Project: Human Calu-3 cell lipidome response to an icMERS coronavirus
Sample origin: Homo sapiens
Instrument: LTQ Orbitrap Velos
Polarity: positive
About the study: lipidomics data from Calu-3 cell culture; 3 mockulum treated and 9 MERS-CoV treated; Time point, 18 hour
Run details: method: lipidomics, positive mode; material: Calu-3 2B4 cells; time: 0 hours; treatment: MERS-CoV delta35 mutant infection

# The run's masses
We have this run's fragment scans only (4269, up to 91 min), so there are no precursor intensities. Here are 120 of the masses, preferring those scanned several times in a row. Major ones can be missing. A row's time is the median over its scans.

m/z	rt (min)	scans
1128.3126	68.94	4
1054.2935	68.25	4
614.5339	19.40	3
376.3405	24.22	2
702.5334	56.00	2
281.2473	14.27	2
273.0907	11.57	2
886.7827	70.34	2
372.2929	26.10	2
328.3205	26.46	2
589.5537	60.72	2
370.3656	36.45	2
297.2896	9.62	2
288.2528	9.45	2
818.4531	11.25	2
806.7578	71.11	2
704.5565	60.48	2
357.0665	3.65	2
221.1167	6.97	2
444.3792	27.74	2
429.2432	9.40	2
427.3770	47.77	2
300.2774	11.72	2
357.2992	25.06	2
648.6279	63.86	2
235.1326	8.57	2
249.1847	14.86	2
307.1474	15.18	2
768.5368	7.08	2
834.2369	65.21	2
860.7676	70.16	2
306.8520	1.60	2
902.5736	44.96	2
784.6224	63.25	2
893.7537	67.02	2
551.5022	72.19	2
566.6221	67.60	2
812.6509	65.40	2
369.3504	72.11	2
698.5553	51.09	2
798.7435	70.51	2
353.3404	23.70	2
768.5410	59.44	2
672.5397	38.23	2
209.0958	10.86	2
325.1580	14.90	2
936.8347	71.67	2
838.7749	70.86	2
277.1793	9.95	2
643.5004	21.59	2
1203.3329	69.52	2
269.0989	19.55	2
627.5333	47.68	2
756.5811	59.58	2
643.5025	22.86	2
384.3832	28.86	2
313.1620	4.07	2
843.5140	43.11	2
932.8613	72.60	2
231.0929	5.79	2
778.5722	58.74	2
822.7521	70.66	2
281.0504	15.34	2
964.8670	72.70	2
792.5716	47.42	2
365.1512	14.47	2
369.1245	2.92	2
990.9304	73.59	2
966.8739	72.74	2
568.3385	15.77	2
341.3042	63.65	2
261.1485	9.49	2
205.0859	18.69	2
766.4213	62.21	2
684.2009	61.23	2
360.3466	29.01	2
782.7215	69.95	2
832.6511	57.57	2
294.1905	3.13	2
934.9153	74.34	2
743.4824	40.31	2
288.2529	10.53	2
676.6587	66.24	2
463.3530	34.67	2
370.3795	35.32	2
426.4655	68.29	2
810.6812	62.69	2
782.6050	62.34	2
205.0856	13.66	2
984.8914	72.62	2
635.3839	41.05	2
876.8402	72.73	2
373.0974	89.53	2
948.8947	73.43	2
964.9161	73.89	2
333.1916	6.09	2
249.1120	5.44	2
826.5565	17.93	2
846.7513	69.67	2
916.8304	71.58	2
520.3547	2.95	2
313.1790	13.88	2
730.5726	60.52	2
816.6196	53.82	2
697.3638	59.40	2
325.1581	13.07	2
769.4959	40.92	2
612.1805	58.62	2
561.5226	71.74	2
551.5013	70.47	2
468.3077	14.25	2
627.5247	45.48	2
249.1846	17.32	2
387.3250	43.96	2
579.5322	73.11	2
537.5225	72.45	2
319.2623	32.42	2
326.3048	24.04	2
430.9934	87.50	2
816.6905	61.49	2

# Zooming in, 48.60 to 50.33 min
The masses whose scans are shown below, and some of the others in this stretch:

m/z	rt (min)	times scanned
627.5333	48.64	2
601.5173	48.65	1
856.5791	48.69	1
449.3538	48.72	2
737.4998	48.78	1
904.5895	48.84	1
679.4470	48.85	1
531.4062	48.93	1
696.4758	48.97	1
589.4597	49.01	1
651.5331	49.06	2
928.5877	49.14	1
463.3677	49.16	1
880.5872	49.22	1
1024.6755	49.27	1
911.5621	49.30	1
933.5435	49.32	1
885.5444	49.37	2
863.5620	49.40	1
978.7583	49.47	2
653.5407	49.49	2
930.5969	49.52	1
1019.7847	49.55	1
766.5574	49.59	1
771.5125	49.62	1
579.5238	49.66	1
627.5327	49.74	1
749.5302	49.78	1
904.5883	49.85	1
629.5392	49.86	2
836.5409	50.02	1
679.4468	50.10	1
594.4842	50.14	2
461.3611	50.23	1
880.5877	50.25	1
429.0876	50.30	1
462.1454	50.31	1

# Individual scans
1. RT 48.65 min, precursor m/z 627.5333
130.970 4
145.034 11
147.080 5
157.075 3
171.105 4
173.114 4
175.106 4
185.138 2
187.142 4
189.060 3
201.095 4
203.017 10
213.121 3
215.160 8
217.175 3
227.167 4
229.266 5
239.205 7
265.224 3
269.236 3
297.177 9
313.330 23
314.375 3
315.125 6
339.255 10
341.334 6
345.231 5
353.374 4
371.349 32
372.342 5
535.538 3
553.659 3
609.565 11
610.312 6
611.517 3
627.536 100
Ion formula C41H71O4+; adduct and structure open. A better scan would help confirm this.

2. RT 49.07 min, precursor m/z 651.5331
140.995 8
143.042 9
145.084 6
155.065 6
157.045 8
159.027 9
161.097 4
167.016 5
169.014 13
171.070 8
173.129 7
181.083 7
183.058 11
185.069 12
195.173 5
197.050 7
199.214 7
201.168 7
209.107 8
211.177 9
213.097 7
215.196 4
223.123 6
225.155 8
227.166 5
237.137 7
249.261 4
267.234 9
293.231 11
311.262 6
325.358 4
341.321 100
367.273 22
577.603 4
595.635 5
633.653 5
Ion C43H71O4+, likely [M+H-H2O]+ of C43H72O5; structure open. Class: Glycerolipids. A better scan would help confirm this.
Peak assignments: m/z 341.321 C25H41+; m/z 195.173 C13H23O+

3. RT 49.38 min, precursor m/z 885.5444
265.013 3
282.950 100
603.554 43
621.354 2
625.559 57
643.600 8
Ion formula C45H83NaO13P+; adduct and structure open. A better scan would help confirm this.

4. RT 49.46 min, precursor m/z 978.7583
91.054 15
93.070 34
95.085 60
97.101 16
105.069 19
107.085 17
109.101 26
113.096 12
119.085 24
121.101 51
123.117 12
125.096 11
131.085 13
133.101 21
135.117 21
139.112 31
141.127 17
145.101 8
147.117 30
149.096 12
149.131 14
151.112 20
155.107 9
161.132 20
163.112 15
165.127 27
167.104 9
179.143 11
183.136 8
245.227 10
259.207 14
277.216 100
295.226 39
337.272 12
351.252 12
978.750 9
Ion C57H104NO11+, likely [M+NH4]+ of C57H100O11; structure open. Class: Glycerolipids.
Peak assignments: m/z 978.750 C57H104NO11+ precursor; m/z 351.252 C21H35O4+; m/z 337.272 C21H37O3+; m/z 295.226 C18H31O3+; m/z 277.216 C18H29O2+; m/z 179.143 C12H19O+; m/z 165.127 C11H17O+; m/z 163.112 C11H15O+; m/z 161.132 C12H17+; m/z 155.107 C9H15O2+; m/z 151.112 C10H15O+; m/z 149.096 C10H13O+; m/z 147.117 C11H15+; m/z 145.101 C11H13+; m/z 141.127 C9H17O+; m/z 139.112 C9H15O+; m/z 135.117 C10H15+; m/z 133.101 C10H13+; m/z 131.085 C10H11+; m/z 125.096 C8H13O+; m/z 123.117 C9H15+; m/z 121.101 C9H13+; m/z 119.085 C9H11+; m/z 113.096 C7H13O+; m/z 109.101 C8H13+; m/z 107.085 C8H11+; m/z 105.069 C8H9+; m/z 97.101 C7H13+; m/z 95.085 C7H11+; m/z 93.070 C7H9+; m/z 91.054 C7H7+

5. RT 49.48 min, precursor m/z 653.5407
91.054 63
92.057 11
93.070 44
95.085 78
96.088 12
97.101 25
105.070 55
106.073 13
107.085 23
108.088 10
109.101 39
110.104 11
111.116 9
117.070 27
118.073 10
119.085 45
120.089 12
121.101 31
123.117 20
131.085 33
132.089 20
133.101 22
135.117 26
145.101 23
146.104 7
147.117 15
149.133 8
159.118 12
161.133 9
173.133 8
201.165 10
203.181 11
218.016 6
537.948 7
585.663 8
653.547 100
Fragments with one fitting formula: 161.133 C12H17+, 147.117 C11H15+, 145.101 C11H13+, 135.117 C10H15+, 133.101 C10H13+, 131.085 C10H11+, 123.117 C9H15+, 121.101 C9H13+, 119.085 C9H11+, 117.070 C9H9+, 111.116 C8H15+, 109.101 C8H13+, 107.085 C8H11+, 105.070 C8H9+, 97.101 C7H13+, 95.085 C7H11+, 93.070 C7H9+, 91.054 C7H7+. No confident formula. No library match.

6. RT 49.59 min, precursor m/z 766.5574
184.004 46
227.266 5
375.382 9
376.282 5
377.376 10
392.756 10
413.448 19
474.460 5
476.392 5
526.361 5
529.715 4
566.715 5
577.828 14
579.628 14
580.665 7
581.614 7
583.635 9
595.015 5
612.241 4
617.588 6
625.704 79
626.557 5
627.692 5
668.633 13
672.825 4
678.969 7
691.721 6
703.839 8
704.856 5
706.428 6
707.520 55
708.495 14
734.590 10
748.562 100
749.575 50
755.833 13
Tentative composition C40H81NO10P+. Much of the strong signal is not assigned to this ion.

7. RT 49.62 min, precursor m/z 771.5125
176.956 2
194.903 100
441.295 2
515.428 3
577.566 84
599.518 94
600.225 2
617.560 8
Tentative composition C42H76O10P+. A better scan would help confirm this. Much of the strong signal is not assigned to this ion.

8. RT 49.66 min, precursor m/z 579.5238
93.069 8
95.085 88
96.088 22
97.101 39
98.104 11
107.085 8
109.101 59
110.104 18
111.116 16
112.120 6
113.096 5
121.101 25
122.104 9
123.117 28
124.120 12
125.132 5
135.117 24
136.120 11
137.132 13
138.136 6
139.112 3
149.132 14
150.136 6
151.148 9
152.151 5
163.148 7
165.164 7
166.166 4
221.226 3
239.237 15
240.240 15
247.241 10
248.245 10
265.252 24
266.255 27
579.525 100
Fragments with one fitting formula: 165.164 C12H21+, 163.148 C12H19+, 151.148 C11H19+, 149.132 C11H17+, 137.132 C10H17+, 135.117 C10H15+, 125.132 C9H17+, 123.117 C9H15+, 121.101 C9H13+, 113.096 C7H13O+, 111.116 C8H15+, 109.101 C8H13+, 107.085 C8H11+, 97.101 C7H13+, 95.085 C7H11+, 93.069 C7H9+. Tentative formulas, best first: C39H67N2O+, score 0.14. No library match.

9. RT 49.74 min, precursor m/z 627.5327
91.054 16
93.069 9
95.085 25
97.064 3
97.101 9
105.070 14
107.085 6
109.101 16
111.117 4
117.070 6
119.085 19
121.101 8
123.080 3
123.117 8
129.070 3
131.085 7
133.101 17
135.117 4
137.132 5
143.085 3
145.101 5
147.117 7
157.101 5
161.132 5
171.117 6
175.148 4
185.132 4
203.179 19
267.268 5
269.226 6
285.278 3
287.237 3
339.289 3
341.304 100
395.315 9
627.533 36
Tentative composition C41H71O4+.
Peak assignments: m/z 627.533 C41H71O4+ precursor; m/z 395.315 C24H43O4+; m/z 341.304 C21H41O3+; m/z 269.226 C20H29+; m/z 267.268 C18H35O+; m/z 203.179 C15H23+; m/z 175.148 C13H19+; m/z 171.117 C13H15+; m/z 161.132 C12H17+; m/z 157.101 C12H13+; m/z 147.117 C11H15+; m/z 145.101 C11H13+; m/z 137.132 C10H17+; m/z 133.101 C10H13+; m/z 131.085 C10H11+; m/z 123.117 C9H15+; m/z 121.101 C9H13+; m/z 119.085 C9H11+; m/z 117.070 C9H9+; m/z 111.117 C8H15+; m/z 109.101 C8H13+; m/z 107.085 C8H11+; m/z 105.070 C8H9+; m/z 97.101 C7H13+; m/z 95.085 C7H11+; m/z 93.069 C7H9+; m/z 91.054 C7H7+

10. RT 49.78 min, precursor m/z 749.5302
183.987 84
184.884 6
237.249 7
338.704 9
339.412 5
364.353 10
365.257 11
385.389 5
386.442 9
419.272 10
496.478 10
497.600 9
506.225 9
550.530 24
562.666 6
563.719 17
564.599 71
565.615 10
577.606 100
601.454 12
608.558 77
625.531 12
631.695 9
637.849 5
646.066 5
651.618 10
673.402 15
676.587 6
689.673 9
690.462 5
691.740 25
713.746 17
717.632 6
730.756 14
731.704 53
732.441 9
Tentative composition C40H78O10P+. A better scan would help confirm this. Much of the strong signal is not assigned to this ion.

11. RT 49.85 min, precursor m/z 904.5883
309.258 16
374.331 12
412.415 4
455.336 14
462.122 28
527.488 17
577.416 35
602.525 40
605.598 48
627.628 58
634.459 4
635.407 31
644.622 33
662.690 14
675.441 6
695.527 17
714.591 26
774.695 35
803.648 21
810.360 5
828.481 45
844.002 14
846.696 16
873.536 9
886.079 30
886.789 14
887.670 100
Tentative composition C47H87NO13P+.

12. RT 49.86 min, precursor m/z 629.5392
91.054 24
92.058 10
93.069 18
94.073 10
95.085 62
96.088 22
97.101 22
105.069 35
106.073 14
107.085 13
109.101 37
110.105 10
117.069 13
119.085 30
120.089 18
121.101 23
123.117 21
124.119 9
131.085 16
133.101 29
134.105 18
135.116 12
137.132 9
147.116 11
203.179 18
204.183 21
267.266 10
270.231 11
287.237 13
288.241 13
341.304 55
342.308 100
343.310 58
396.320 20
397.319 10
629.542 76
Fragments with one fitting formula: 147.116 C11H15+, 137.132 C10H17+, 135.116 C10H15+, 133.101 C10H13+, 131.085 C10H11+, 123.117 C9H15+, 121.101 C9H13+, 119.085 C9H11+, 117.069 C9H9+, 109.101 C8H13+, 107.085 C8H11+, 105.069 C8H9+, 97.101 C7H13+, 95.085 C7H11+, 93.069 C7H9+, 91.054 C7H7+. No confident formula. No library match.

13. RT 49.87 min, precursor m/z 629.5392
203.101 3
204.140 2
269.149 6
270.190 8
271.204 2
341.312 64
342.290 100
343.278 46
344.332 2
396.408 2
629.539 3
Tentative composition C41H71O4+. The selected precursor is its M+2 isotope peak.

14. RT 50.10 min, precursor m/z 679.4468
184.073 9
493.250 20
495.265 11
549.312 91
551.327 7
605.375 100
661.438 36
Losses from the precursor: H2O to 661.438. Tentative formulas, best first: C42H64O5P+, score 0.59; C32H63N4O11+, score 0.14. If right, neutral C42H63O5P, [M+H]+. Assuming C42H64O5P+: peaks explained: 661.438 C42H62O4P+, 605.375 C38H54O4P+, 551.327 C34H48O4P+, 549.312 C34H46O4P+, 495.265 C30H40O4P+, 493.250 C30H38O4P+. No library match.

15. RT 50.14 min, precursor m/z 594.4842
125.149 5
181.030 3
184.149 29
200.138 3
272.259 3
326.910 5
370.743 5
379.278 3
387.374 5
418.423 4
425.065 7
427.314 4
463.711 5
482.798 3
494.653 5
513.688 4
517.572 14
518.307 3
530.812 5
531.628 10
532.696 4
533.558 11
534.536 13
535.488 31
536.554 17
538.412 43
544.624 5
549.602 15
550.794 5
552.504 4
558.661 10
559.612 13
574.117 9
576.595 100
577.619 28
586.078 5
Ion formula C32H69NO6P+; adduct and structure open. A better scan would help confirm this.

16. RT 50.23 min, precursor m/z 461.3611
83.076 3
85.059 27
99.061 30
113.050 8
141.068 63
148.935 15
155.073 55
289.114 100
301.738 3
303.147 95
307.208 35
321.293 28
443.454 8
Ion formula C29H49O4+; adduct and structure open. A better scan would help confirm this. Much of the strong signal is not assigned to this ion.

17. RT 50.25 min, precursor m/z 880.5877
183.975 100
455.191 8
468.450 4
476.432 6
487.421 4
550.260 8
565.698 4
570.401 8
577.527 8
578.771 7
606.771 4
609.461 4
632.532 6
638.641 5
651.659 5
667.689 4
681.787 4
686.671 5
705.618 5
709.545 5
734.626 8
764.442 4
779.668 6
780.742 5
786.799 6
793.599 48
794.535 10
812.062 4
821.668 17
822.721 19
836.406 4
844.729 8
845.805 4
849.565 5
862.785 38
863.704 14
Tentative composition C45H87NO13P+.

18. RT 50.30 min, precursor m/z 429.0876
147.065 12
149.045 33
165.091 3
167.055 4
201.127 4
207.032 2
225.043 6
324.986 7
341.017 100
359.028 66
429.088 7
Likely siloxane background ion.

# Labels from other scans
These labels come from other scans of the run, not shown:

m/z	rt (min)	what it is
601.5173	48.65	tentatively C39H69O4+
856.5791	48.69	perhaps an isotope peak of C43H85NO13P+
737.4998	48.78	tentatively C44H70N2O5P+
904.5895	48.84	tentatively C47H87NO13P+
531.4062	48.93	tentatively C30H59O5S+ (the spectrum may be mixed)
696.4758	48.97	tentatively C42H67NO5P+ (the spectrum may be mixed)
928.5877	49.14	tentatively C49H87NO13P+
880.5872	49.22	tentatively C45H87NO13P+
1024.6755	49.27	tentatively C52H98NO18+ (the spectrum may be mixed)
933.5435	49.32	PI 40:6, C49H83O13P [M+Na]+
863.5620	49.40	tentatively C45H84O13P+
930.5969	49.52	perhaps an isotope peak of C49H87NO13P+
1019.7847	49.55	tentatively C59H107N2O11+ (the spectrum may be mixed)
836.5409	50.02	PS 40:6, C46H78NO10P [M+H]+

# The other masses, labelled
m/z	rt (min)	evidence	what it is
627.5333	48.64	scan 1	probably C41H71O4+
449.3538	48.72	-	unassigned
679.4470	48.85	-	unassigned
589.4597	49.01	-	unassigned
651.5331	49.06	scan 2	probably C43H72O5 [M+H-H2O]+
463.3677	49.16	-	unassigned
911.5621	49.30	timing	probably [M+H]+ of the molecule that gives 933.5435 (PI 40:6)
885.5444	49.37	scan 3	probably C45H83NaO13P+
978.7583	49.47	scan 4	probably C57H100O11 [M+NH4]+
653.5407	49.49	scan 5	unassigned
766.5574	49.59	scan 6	tentatively C40H81NO10P+ (the spectrum may be mixed)
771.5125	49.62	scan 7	tentatively C42H76O10P+ (the spectrum may be mixed)
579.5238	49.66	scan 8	unassigned
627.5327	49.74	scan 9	tentatively C41H71O4+
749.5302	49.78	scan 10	tentatively C40H78O10P+ (the spectrum may be mixed)
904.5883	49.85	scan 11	tentatively C47H87NO13P+
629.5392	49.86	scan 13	perhaps an isotope peak of C41H71O4+
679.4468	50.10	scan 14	unassigned
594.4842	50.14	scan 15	probably C32H69NO6P+
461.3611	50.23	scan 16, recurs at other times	probably C29H49O4+ (the spectrum may be mixed) (perhaps background, or a peak's tail)
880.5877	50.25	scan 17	tentatively C45H87NO13P+
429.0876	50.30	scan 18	probably a siloxane background ion
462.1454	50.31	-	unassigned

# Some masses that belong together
- At 49.32 min, 2 masses probably come from one molecule, PI 40:6 (C49H83O13P): 933.5435 [M+Na]+ and 911.5621 [M+H]+.